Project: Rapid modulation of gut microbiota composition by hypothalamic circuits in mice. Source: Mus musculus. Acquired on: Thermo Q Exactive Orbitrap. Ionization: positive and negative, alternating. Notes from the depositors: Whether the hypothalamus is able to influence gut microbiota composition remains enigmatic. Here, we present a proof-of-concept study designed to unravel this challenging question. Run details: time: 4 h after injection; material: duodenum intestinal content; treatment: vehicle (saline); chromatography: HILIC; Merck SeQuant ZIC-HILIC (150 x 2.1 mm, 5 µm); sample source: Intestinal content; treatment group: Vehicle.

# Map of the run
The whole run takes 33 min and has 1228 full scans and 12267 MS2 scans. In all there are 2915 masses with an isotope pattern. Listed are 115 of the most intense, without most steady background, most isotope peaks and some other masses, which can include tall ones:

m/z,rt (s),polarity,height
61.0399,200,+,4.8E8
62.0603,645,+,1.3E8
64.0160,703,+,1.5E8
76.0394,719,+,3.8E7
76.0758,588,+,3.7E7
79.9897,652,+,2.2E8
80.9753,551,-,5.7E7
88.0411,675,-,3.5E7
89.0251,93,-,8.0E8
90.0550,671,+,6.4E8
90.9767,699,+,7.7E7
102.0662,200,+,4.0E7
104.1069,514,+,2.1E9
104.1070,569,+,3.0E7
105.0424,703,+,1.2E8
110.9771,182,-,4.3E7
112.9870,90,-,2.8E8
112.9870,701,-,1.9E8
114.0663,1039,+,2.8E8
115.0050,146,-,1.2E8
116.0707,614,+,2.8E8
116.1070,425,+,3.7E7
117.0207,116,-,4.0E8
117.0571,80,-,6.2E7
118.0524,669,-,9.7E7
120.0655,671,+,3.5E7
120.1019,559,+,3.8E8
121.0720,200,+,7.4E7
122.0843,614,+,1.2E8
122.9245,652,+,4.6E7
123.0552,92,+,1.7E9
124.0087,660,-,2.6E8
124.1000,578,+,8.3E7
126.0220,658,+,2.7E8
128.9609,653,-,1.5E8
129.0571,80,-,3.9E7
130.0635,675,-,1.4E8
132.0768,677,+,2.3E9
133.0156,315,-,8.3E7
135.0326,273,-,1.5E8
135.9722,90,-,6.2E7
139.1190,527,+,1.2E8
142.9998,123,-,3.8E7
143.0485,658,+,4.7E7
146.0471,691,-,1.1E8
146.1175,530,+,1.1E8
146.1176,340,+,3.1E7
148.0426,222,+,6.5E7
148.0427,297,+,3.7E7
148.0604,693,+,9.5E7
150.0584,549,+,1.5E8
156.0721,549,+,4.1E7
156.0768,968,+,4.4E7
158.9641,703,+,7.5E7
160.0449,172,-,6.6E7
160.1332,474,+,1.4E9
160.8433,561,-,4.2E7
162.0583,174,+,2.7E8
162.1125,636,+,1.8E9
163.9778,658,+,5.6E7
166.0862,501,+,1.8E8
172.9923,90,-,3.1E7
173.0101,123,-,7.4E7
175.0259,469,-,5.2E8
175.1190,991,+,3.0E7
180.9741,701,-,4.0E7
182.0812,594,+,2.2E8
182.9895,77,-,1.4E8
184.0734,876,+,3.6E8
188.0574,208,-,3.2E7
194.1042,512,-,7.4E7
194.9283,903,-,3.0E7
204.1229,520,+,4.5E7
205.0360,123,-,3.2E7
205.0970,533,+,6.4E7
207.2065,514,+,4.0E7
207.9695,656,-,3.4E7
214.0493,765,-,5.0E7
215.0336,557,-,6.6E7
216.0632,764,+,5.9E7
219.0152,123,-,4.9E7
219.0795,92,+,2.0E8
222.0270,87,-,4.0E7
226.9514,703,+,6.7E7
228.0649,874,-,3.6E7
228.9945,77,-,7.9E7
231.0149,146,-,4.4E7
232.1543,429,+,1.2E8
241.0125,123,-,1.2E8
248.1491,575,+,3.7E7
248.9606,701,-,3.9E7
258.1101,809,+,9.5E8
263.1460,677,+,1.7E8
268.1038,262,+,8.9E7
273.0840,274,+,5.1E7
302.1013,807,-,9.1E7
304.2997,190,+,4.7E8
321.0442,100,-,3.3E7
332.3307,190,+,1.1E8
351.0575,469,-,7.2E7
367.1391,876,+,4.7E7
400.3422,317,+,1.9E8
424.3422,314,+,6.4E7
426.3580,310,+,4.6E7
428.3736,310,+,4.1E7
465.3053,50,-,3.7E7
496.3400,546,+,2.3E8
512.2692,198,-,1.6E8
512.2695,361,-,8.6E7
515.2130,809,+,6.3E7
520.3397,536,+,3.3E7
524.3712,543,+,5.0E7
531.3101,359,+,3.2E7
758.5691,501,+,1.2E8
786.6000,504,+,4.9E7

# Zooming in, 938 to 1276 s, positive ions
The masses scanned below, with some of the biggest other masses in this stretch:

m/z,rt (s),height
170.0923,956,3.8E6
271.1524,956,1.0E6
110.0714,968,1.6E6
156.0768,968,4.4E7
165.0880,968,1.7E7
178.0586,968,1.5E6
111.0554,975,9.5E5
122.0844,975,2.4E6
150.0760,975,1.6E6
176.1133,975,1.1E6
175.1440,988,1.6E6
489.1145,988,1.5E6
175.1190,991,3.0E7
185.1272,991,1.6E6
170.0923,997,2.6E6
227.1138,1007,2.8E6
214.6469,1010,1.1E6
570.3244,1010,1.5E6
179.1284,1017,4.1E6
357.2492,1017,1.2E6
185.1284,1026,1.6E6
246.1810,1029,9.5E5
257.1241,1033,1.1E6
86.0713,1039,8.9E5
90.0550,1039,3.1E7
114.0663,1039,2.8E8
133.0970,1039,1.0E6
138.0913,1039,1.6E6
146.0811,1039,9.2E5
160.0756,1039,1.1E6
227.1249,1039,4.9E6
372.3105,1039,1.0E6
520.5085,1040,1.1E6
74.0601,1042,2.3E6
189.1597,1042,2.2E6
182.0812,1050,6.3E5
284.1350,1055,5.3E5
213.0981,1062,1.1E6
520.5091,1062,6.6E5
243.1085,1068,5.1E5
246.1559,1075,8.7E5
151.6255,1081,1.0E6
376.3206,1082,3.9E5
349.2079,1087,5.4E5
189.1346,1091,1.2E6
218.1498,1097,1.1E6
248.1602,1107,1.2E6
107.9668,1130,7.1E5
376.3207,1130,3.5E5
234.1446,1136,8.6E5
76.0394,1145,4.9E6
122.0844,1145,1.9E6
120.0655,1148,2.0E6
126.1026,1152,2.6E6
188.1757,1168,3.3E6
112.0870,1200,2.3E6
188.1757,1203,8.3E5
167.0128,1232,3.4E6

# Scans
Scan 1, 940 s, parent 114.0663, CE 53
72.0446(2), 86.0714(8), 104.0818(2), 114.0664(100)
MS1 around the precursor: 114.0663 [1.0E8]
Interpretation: [M+H]+ of C4H7N3O, probably Creatinine, CN1CC(=O)NC1=N. (p = 0.71).
Peak assignments:
72.0446 = C3H6NO+ (CH2N2 lost)
86.0714 = C3H8N3+ (CO lost)
114.0664 = C4H8N3O+ (precursor)
Ranked candidates:
0.71 Creatinine, CN1CC(=O)NC1=N as [M+H]+
0.05 Creatine, CN(CC(=O)O)C(=N)N as [M+H-H2O]+
0.24 other

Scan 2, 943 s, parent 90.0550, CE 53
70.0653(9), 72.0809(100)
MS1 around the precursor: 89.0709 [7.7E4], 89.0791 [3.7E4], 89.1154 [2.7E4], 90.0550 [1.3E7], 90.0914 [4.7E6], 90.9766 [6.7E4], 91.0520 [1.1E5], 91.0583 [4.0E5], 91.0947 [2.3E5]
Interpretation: Composition C3H8NO2+; not identified further. Much of the strong signal is not assigned to this ion.

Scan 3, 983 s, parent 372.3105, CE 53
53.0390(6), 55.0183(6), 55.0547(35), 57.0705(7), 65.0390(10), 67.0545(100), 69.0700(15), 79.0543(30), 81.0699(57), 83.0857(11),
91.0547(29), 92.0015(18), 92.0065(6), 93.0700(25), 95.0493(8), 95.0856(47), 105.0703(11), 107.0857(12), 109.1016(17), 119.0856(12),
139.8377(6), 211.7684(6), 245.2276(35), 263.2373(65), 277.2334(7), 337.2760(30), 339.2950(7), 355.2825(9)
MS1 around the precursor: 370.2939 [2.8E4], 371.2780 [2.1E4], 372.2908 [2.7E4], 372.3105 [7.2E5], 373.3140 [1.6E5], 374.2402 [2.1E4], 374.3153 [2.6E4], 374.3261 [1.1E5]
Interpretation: Tentatively the lipid MG 18:2 (C21H38O4, [M+NH4]+). (p = 0.51).
Peak assignments:
53.0390 = C4H5+
55.0183 = C3H3O+
55.0547 = C4H7+
57.0705 = C4H9+
65.0390 = C5H5+
67.0545 = C5H7+
69.0700 = C5H9+
79.0543 = C6H7+
81.0699 = C6H9+
83.0857 = C6H11+
91.0547 = C7H7+
93.0700 = C7H9+
95.0493 = C6H7O+
95.0856 = C7H11+
105.0703 = C8H9+
107.0857 = C8H11+
109.1016 = C8H13+
119.0856 = C9H11+
245.2276 = C18H29+
263.2373 = C18H31O+

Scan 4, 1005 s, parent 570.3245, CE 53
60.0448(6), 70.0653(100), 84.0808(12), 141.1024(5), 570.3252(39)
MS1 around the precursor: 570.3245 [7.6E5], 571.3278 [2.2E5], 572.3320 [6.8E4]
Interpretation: Composition C25H44N7O8+; not identified further. (p = 0.96). Class: Polypeptides.
Peak assignments:
60.0448 = C2H6NO+
70.0653 = C4H8N+
84.0808 = C5H10N+
141.1024 = C7H13N2O+
570.3252 = C25H44N7O8+ (precursor)

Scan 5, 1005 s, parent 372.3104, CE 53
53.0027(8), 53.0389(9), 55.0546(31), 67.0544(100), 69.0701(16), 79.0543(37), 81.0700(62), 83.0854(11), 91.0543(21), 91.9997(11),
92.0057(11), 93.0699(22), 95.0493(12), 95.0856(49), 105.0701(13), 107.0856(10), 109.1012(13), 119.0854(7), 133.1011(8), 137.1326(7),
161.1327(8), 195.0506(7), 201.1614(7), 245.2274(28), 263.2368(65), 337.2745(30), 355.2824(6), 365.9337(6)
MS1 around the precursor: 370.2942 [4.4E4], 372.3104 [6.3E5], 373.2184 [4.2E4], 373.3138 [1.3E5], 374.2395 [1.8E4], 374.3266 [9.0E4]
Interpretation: Tentatively the lipid MG 18:2 (C21H38O4, [M+NH4]+). (p = 0.51).
Peak assignments:
53.0027 = C3HO+
53.0389 = C4H5+
55.0546 = C4H7+
67.0544 = C5H7+
69.0701 = C5H9+
79.0543 = C6H7+
81.0700 = C6H9+
83.0854 = C6H11+
91.0543 = C7H7+
93.0699 = C7H9+
95.0493 = C6H7O+
95.0856 = C7H11+
105.0701 = C8H9+
107.0856 = C8H11+
109.1012 = C8H13+
119.0854 = C9H11+
133.1011 = C10H13+
137.1326 = C10H17+
161.1327 = C12H17+
245.2274 = C18H29+
263.2368 = C18H31O+
337.2745 = C21H37O3+ (H2O + NH3 lost)

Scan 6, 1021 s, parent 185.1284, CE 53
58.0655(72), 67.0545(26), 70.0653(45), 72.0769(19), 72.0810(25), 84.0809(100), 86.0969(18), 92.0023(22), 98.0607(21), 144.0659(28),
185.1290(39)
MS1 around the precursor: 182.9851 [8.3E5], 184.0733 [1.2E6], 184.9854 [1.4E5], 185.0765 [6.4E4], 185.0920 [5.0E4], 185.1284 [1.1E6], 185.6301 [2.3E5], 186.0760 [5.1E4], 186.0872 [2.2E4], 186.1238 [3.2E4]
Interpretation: Composition C9H17N2O2+; not identified further. (p = 0.99).
Peak assignments:
58.0655 = C3H8N+ (C6H9NO2 lost)
67.0545 = C5H7+ (C4H10N2O2 lost)
70.0653 = C4H8N+ (C5H9NO2 lost)
72.0810 = C4H10N+ (C5H7NO2 lost)
84.0809 = C5H10N+ (C4H7NO2 lost)
86.0969 = C5H12N+ (C4H5NO2 lost)
98.0607 = C5H8NO+ (C4H9NO lost)
185.1290 = C9H17N2O2+ (precursor)

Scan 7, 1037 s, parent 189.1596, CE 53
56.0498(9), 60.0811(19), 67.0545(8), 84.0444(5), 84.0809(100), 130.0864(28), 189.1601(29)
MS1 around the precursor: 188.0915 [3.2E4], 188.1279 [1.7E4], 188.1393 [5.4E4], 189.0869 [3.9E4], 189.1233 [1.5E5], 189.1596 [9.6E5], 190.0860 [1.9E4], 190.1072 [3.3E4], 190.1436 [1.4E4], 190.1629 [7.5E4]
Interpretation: Neutral formula C9H20N2O2 ([M+H]+); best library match Nepsilon,nepsilon,nepsilon-trimethyllysine, SMILES C[N+](C)(C)CCCCC(N)C(=O)[O-]. Compound class: Organic acids and derivatives / Carboxylic acids and derivatives.
Peak assignments:
56.0498 = C3H6N+ (C6H15NO2 lost)
60.0811 = C3H10N+ protonated trimethylamine
67.0545 = C5H7+
84.0809 = C5H10N+ (C4H11NO2 lost)
130.0864 = C6H12NO2+ (C3H9N lost)
189.1601 = C9H21N2O2+ (precursor)

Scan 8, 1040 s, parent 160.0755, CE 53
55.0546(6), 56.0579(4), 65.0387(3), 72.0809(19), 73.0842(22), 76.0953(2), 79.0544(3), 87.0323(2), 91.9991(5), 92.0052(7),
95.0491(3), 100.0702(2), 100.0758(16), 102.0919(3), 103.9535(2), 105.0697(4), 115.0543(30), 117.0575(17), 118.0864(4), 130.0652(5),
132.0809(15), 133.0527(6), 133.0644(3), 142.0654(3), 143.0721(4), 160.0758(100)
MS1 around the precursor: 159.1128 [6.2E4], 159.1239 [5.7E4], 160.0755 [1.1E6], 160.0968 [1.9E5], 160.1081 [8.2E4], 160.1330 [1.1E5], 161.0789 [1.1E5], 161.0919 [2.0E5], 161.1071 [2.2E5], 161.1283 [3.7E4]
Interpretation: Composition C10H10NO+; not identified further. Possibly formed in the source. (p = 1.00).
Peak assignments:
55.0546 = C4H7+ (C6H3NO lost)
65.0387 = C5H5+ (C5H5NO lost)
79.0544 = C6H7+ (C4H3NO lost)
95.0491 = C6H7O+ (C4H3N lost)
105.0697 = C8H9+ (C2HNO lost)
115.0543 = C9H7+ (CH3NO lost)
117.0575 = C8H7N+•
130.0652 = C9H8N+ (CH2O lost)
132.0809 = C9H10N+ (CO lost)
133.0527 = C8H7NO+•
133.0644 = C9H9O+ (HCN lost)
142.0654 = C10H8N+ (H2O lost)
160.0758 = C10H10NO+ (precursor)

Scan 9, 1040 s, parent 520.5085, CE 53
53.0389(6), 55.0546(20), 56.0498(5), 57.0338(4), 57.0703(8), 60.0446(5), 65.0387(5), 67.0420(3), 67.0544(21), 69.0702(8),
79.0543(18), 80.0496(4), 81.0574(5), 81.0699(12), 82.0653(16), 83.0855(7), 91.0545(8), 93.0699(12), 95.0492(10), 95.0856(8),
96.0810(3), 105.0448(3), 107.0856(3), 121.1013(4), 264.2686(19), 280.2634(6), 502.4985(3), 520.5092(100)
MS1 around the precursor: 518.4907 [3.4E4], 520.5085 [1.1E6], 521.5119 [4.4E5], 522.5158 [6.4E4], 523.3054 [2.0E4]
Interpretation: ceramide; Cer 18:1;O2/16:0; C34H67NO3; [M+H-H2O]+.
Peak assignments:
53.0389 = C4H5+
55.0546 = C4H7+
56.0498 = C3H6N+
57.0338 = C3H5O+
57.0703 = C4H9+
60.0446 = C2H6NO+
65.0387 = C5H5+
67.0544 = C5H7+
69.0702 = C5H9+
79.0543 = C6H7+
80.0496 = C5H6N+
81.0699 = C6H9+
82.0653 = C5H8N+
83.0855 = C6H11+
91.0545 = C7H7+
93.0699 = C7H9+
95.0492 = C6H7O+
95.0856 = C7H11+
96.0810 = C6H10N+
107.0856 = C8H11+
121.1013 = C9H13+
264.2686 = C18H34N+
280.2634 = C18H34NO+
502.4985 = C34H64NO+ (H2O lost)
520.5092 = C34H66NO2+ (precursor)

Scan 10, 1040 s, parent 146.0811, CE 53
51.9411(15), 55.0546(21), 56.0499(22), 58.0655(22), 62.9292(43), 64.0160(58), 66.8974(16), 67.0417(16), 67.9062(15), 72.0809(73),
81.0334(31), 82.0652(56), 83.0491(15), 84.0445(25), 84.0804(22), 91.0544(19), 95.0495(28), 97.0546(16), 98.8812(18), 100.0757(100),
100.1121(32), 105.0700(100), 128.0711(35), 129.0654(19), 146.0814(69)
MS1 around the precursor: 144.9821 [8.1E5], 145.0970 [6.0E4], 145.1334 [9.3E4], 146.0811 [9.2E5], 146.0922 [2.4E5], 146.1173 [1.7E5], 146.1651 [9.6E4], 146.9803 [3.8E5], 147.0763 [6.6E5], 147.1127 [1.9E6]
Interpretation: Composition C6H12NO3+; not identified further. (p = 1.00).
Peak assignments:
55.0546 = C4H7+ (C2H5NO3 lost)
56.0499 = C3H6N+ (C3H6O3 lost)
58.0655 = C3H8N+ (C3H4O3 lost)
72.0809 = C4H10N+ (C2H2O3 lost)
81.0334 = C5H5O+
82.0652 = C5H8N+ (CH2O2 + H2O lost)
83.0491 = C5H7O+ (CH5NO2 lost)
84.0445 = C4H6NO+ (C2H6O2 lost)
84.0804 = C5H10N+ (CH2O3 lost)
100.0757 = C5H10NO+ (CH2O2 lost)
128.0711 = C6H10NO2+ (H2O lost)
146.0814 = C6H12NO3+ (precursor)

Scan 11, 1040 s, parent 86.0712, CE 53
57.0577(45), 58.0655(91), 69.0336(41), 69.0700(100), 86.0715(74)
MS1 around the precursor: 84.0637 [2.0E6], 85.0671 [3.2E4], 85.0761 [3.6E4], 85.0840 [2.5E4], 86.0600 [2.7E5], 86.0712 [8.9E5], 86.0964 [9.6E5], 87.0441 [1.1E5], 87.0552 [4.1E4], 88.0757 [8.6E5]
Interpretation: This mass peaks at the same time as that of scan 1, which has this ion among its fragments, so it may be a piece broken off in the ion source. Going by this scan only: Ion C3H8N3+, likely [M+H]+ of C3H7N3; structure open. The spectrum may be mixed.

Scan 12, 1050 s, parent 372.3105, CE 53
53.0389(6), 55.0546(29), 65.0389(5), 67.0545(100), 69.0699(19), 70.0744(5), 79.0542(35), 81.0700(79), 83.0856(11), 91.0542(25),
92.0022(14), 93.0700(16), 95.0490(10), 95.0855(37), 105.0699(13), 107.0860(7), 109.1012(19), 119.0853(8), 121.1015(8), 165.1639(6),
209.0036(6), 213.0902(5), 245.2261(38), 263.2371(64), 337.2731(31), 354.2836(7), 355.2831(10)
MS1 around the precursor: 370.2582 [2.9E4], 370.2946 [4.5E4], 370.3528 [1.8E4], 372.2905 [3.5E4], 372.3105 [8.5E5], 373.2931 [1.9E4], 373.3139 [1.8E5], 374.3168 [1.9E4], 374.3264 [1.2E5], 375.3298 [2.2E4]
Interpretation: Tentatively the lipid MG 18:2 (C21H38O4, [M+NH4]+). (p = 0.51).
Peak assignments:
53.0389 = C4H5+
55.0546 = C4H7+
65.0389 = C5H5+
67.0545 = C5H7+
69.0699 = C5H9+
79.0542 = C6H7+
81.0700 = C6H9+
83.0856 = C6H11+
91.0542 = C7H7+
93.0700 = C7H9+
95.0490 = C6H7O+
95.0855 = C7H11+
105.0699 = C8H9+
107.0860 = C8H11+
109.1012 = C8H13+
119.0853 = C9H11+
121.1015 = C9H13+
165.1639 = C12H21+
245.2261 = C18H29+
263.2371 = C18H31O+

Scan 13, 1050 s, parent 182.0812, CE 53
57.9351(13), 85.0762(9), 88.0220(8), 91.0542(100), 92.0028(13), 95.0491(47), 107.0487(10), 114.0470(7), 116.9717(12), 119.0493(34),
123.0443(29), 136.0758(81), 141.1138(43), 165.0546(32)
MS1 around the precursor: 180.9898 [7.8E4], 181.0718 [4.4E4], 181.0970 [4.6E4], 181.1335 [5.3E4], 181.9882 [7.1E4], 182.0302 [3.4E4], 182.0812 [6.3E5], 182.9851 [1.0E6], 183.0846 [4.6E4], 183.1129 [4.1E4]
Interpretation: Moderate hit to Tyrosine, OC(=O)C(N)Cc1ccc(O)cc1; C9H11NO3 as [M+H]+. The formula is firmer than the structure. (Organic acids and derivatives / Carboxylic acids and derivatives).
Peak assignments:
91.0542 = C7H7+ (C2H5NO3 lost)
95.0491 = C6H7O+ (C3H5NO2 lost)
107.0487 = C7H7O+ (C2H5NO2 lost)
119.0493 = C8H7O+ (CH5NO2 lost)
123.0443 = C7H7O2+ (C2H5NO lost)
136.0758 = C8H10NO+ (CH2O2 lost)
165.0546 = C9H9O3+ (NH3 lost)

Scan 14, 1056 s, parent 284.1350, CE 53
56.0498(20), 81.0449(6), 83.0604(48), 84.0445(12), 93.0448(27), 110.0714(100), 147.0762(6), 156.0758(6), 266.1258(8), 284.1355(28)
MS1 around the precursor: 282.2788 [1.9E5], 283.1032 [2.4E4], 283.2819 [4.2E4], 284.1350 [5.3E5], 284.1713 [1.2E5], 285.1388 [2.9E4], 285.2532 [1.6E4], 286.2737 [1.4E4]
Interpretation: Ion C11H18N5O4+, likely [M+H]+ of C11H17N5O4; structure open. (p = 0.99). Class: Carboxylic acids and derivatives.
Peak assignments:
56.0498 = C3H6N+
81.0449 = C4H5N2+
83.0604 = C4H7N2+
84.0445 = C4H6NO+
93.0448 = C5H5N2+ (C6H13N3O4 lost)
110.0714 = C5H8N3+ (C6H10N2O4 lost)
147.0762 = C5H11N2O3+ (C6H7N3O lost)
266.1258 = C11H16N5O3+ (H2O lost)
284.1355 = C11H18N5O4+ (precursor)
Ranked candidates for C11H17N5O4 [M+H]+:
0.45 Histidylglutamine, NC(=O)CCC(NC(=O)C(N)Cc1c[nH]cn1)C(=O)O
0.55 other

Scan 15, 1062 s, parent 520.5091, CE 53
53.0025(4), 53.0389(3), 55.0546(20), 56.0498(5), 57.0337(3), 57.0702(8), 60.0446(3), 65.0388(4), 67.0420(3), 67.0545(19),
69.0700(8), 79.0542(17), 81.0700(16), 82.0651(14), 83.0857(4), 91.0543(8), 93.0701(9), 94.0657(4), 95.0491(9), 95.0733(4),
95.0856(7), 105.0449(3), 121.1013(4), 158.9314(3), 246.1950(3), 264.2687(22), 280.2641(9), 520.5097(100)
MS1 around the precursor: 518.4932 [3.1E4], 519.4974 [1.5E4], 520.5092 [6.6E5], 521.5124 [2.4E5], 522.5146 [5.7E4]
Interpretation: Cer 18:1;O2/16:0, C34H67NO3, [M+H-H2O]+; ceramide by its class-specific fragments.
Peak assignments:
53.0025 = C3HO+
53.0389 = C4H5+
55.0546 = C4H7+
56.0498 = C3H6N+
57.0337 = C3H5O+
57.0702 = C4H9+
60.0446 = C2H6NO+
65.0388 = C5H5+
67.0545 = C5H7+
69.0700 = C5H9+
79.0542 = C6H7+
81.0700 = C6H9+
82.0651 = C5H8N+
83.0857 = C6H11+
91.0543 = C7H7+
93.0701 = C7H9+
94.0657 = C6H8N+
95.0491 = C6H7O+
95.0856 = C7H11+
121.1013 = C9H13+
264.2687 = C18H34N+
280.2641 = C18H34NO+
520.5097 = C34H66NO2+ (precursor)

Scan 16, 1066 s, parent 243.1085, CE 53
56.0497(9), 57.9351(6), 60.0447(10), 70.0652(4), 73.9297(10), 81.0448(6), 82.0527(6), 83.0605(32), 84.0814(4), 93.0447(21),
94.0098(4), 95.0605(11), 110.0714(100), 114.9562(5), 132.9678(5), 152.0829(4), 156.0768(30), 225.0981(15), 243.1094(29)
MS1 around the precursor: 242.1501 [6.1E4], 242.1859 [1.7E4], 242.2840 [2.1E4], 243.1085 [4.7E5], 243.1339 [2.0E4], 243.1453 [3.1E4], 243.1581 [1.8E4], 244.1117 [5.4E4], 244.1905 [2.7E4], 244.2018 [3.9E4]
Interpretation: Composition C9H15N4O4+; not identified further. (p = 1.00).
Peak assignments:
56.0497 = C3H6N+ (C6H9N3O4 lost)
60.0447 = C2H6NO+ (C7H9N3O3 lost)
70.0652 = C4H8N+ (C5H7N3O4 lost)
81.0448 = C4H5N2+ (C5H10N2O4 lost)
83.0605 = C4H7N2+ (C5H8N2O4 lost)
84.0814 = C5H10N+ (C4H5N3O4 lost)
93.0447 = C5H5N2+ (C4H10N2O4 lost)
95.0605 = C5H7N2+ (C4H8N2O4 lost)
110.0714 = C5H8N3+ (C4H7NO4 lost)
152.0829 = C7H10N3O+ (C2H5NO3 lost)
156.0768 = C6H10N3O2+ (C3H5NO2 lost)
225.0981 = C9H13N4O3+ (H2O lost)
243.1094 = C9H15N4O4+ (precursor)

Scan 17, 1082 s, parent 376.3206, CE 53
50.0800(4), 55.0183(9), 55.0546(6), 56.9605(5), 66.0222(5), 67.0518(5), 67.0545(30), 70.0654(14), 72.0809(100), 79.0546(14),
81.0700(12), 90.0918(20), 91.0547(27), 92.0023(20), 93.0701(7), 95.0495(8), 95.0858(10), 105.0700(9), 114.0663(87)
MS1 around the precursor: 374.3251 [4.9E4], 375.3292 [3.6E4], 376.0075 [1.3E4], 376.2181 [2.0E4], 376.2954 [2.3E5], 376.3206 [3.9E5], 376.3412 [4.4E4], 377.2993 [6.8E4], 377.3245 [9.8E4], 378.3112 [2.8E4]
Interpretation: Fragments with one fitting formula: 114.0663 C4H8N3O+, 105.0700 C8H9+, 95.0858 C7H11+, 95.0495 C6H7O+, 93.0701 C7H9+, 91.0547 C7H7+, 90.0918 C4H12NO+, 81.0700 C6H9+, 79.0546 C6H7+, 72.0809 C4H10N+, 70.0654 C4H8N+, 67.0545 C5H7+, 55.0546 C4H7+, 55.0183 C3H3O+. Possible markers: 91.0547 (benzyl or tropylium).

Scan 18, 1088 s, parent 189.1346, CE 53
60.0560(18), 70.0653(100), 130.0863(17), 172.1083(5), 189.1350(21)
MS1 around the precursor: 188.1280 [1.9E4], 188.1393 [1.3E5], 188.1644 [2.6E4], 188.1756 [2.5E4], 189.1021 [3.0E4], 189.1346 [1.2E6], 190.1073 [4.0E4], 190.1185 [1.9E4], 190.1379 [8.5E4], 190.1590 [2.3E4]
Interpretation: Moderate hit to Arginine methyl ester, COC(=O)C(N)CCCN=C(N)N; C7H16N4O2 as [M+H]+. The formula is firmer than the structure.
Peak assignments:
70.0653 = C4H8N+ (C3H9N3O2 lost)
130.0863 = C6H12NO2+ (CH5N3 lost)
172.1083 = C7H14N3O2+ (NH3 lost)
189.1350 = C7H17N4O2+ (precursor)

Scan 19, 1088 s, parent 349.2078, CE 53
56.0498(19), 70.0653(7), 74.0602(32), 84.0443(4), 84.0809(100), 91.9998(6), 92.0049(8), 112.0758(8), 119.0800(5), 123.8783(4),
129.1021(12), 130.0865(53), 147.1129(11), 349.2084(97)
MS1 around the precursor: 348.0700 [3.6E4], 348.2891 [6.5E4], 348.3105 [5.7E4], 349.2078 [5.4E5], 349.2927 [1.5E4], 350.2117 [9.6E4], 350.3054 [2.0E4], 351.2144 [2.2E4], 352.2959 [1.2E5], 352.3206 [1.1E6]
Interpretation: Ion C14H29N4O6+, likely [M+H]+ of C14H28N4O6; structure open. (p = 0.96).
Peak assignments:
56.0498 = C3H6N+
70.0653 = C4H8N+
74.0602 = C3H8NO+
84.0443 = C4H6NO+
84.0809 = C5H10N+
112.0758 = C6H10NO+
129.1021 = C6H13N2O+
130.0865 = C6H12NO2+
147.1129 = C6H15N2O2+
349.2084 = C14H29N4O6+ (precursor)
Ranked candidates for C14H28N4O6 [M+H]+:
0.47 Thr-Thr-Lys, CC(O)C(N)C(=O)NC(C(=O)NC(CCCCN)C(=O)O)C(C)O
0.04 Thr-Lys-Thr, CC(O)C(N)C(=O)NC(CCCCN)C(=O)NC(C(=O)O)C(C)O
0.49 other

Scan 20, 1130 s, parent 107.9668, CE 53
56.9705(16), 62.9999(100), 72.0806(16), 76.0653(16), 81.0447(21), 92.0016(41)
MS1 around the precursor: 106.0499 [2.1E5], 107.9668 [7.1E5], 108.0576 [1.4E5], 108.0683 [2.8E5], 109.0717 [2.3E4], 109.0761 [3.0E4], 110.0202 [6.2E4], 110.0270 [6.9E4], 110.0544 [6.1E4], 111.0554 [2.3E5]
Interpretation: Not annotated.

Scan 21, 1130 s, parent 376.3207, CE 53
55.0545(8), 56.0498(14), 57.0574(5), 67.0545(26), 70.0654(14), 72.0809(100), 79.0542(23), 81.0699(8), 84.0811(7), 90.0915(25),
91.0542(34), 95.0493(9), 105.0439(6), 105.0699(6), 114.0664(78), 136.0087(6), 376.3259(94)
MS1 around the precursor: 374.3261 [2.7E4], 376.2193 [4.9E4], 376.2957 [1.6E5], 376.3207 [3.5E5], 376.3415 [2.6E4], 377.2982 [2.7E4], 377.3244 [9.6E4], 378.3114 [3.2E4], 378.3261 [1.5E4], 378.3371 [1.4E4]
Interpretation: Fragments with one fitting formula: 114.0664 C4H8N3O+, 105.0699 C8H9+, 95.0493 C6H7O+, 91.0542 C7H7+, 90.0915 C4H12NO+, 84.0811 C5H10N+, 81.0699 C6H9+, 79.0542 C6H7+, 72.0809 C4H10N+, 70.0654 C4H8N+, 67.0545 C5H7+, 56.0498 C3H6N+, 55.0545 C4H7+. Possible markers: 91.0542 (benzyl or tropylium).

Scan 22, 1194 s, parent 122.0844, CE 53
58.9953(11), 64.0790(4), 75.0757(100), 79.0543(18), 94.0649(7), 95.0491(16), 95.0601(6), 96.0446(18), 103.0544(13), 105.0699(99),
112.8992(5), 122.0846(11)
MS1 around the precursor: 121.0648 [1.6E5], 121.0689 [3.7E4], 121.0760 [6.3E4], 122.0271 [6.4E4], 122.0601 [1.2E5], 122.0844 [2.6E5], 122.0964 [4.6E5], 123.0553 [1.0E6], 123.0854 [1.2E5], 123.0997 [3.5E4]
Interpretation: Fragments with one fitting formula: 95.0601 C5H7N2+, 94.0649 C6H8N+, 79.0543 C6H7+. The spectrum may be mixed.

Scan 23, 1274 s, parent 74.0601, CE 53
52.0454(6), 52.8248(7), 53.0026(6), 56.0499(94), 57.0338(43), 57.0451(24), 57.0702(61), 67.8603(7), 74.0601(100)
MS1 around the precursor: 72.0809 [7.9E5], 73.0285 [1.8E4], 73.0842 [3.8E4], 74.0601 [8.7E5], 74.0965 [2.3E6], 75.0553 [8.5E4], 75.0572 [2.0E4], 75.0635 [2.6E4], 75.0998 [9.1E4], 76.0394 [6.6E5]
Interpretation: Ion C3H8NO+, likely [M+H]+ of C3H7NO; structure open. This scan alone may not settle the call. (p = 0.89) The spectrum may be mixed.
Peak assignments:
56.0499 = C3H6N+ (H2O lost)
57.0338 = C3H5O+ (NH3 lost)
74.0601 = C3H8NO+ (precursor)
Ranked candidates for C3H7NO [M+H]+:
0.14 Propanamide, CCC(N)=O
0.13 Aminoacetone, CC(=O)CN
0.05 3-Aminopropanal, NCCC=O
0.03 2-aminocyclopropan-1-ol, NC1CC1O
0.65 other

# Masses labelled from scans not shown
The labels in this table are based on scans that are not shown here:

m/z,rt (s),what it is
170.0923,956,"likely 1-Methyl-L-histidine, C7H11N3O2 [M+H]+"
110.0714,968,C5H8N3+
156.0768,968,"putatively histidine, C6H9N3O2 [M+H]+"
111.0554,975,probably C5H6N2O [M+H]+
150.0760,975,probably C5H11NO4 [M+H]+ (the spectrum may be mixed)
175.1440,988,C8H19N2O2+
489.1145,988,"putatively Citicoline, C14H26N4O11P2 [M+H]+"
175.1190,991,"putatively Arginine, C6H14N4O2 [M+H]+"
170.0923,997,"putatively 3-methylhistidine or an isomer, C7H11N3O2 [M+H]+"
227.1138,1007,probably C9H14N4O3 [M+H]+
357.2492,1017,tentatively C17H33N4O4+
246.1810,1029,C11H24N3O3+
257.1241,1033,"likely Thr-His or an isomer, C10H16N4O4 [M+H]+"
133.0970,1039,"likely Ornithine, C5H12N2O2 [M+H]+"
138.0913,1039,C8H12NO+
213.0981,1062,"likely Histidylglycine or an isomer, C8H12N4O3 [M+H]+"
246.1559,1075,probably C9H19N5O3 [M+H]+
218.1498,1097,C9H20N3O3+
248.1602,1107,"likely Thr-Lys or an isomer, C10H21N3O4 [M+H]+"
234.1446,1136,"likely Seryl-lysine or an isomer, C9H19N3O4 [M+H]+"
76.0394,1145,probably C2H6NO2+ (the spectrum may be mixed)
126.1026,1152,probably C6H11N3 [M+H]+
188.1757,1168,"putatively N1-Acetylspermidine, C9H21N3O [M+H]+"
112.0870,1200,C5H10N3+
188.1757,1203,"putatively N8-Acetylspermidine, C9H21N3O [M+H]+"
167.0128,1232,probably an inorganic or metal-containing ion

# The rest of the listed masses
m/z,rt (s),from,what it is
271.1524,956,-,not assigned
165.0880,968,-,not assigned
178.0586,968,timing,probably [M+Na]+ of the molecule that gives 156.0768 (putatively histidine)
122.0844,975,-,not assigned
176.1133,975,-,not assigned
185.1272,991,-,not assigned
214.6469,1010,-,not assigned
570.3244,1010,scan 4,C25H44N7O8+
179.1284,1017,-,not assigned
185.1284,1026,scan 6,C9H17N2O2+
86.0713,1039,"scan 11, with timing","C3H8N3+, probably an in-source fragment of the molecule that gives 114.0663 (likely Creatinine)"
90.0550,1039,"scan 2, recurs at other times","probably C3H8NO2+ (the spectrum may be mixed) (perhaps background, or a peak's tail)"
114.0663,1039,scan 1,"likely Creatinine, C4H7N3O [M+H]+"
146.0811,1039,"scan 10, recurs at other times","C6H12NO3+ (perhaps background, or a peak's tail)"
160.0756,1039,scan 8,C10H10NO+
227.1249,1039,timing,probably [2M+H]+ of the molecule that gives 114.0663 (likely Creatinine)
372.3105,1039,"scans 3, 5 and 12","tentatively MG 18:2, C21H38O4 [M+NH4]+"
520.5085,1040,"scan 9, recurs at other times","Cer 18:1;O2/16:0, C34H67NO3 [M+H-H2O]+ (perhaps background, or a peak's tail)"
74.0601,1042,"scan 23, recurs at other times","probably C3H7NO [M+H]+ (the spectrum may be mixed) (perhaps background, or a peak's tail)"
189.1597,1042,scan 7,"putatively Nepsilon,nepsilon,nepsilon-trimethyllysine, C9H20N2O2 [M+H]+"
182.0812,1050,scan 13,"tentatively Tyrosine or an isomer, C9H11NO3 [M+H]+"
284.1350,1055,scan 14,probably C11H17N5O4 [M+H]+
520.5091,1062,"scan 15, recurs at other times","Cer 18:1;O2/16:0, C34H67NO3 [M+H-H2O]+ (perhaps background, or a peak's tail)"
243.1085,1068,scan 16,C9H15N4O4+
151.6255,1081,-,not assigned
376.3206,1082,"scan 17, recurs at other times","not assigned (perhaps background, or a peak's tail)"
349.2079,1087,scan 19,probably C14H28N4O6 [M+H]+
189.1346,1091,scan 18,"tentatively Arginine methyl ester or an isomer, C7H16N4O2 [M+H]+"
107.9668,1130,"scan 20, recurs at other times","not assigned (perhaps background, or a peak's tail)"
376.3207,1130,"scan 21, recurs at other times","not assigned (perhaps background, or a peak's tail)"
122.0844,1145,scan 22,not assigned
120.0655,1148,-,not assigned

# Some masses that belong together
- At 968 s, 2 masses probably come from one molecule, putatively histidine (C6H9N3O2): 156.0768 [M+H]+ and 178.0586 [M+Na]+.
- At 1039 s, 3 masses probably come from one molecule, likely Creatinine (C4H7N3O): 114.0663 [M+H]+, 227.1249 [2M+H]+ and 86.0713 fragment.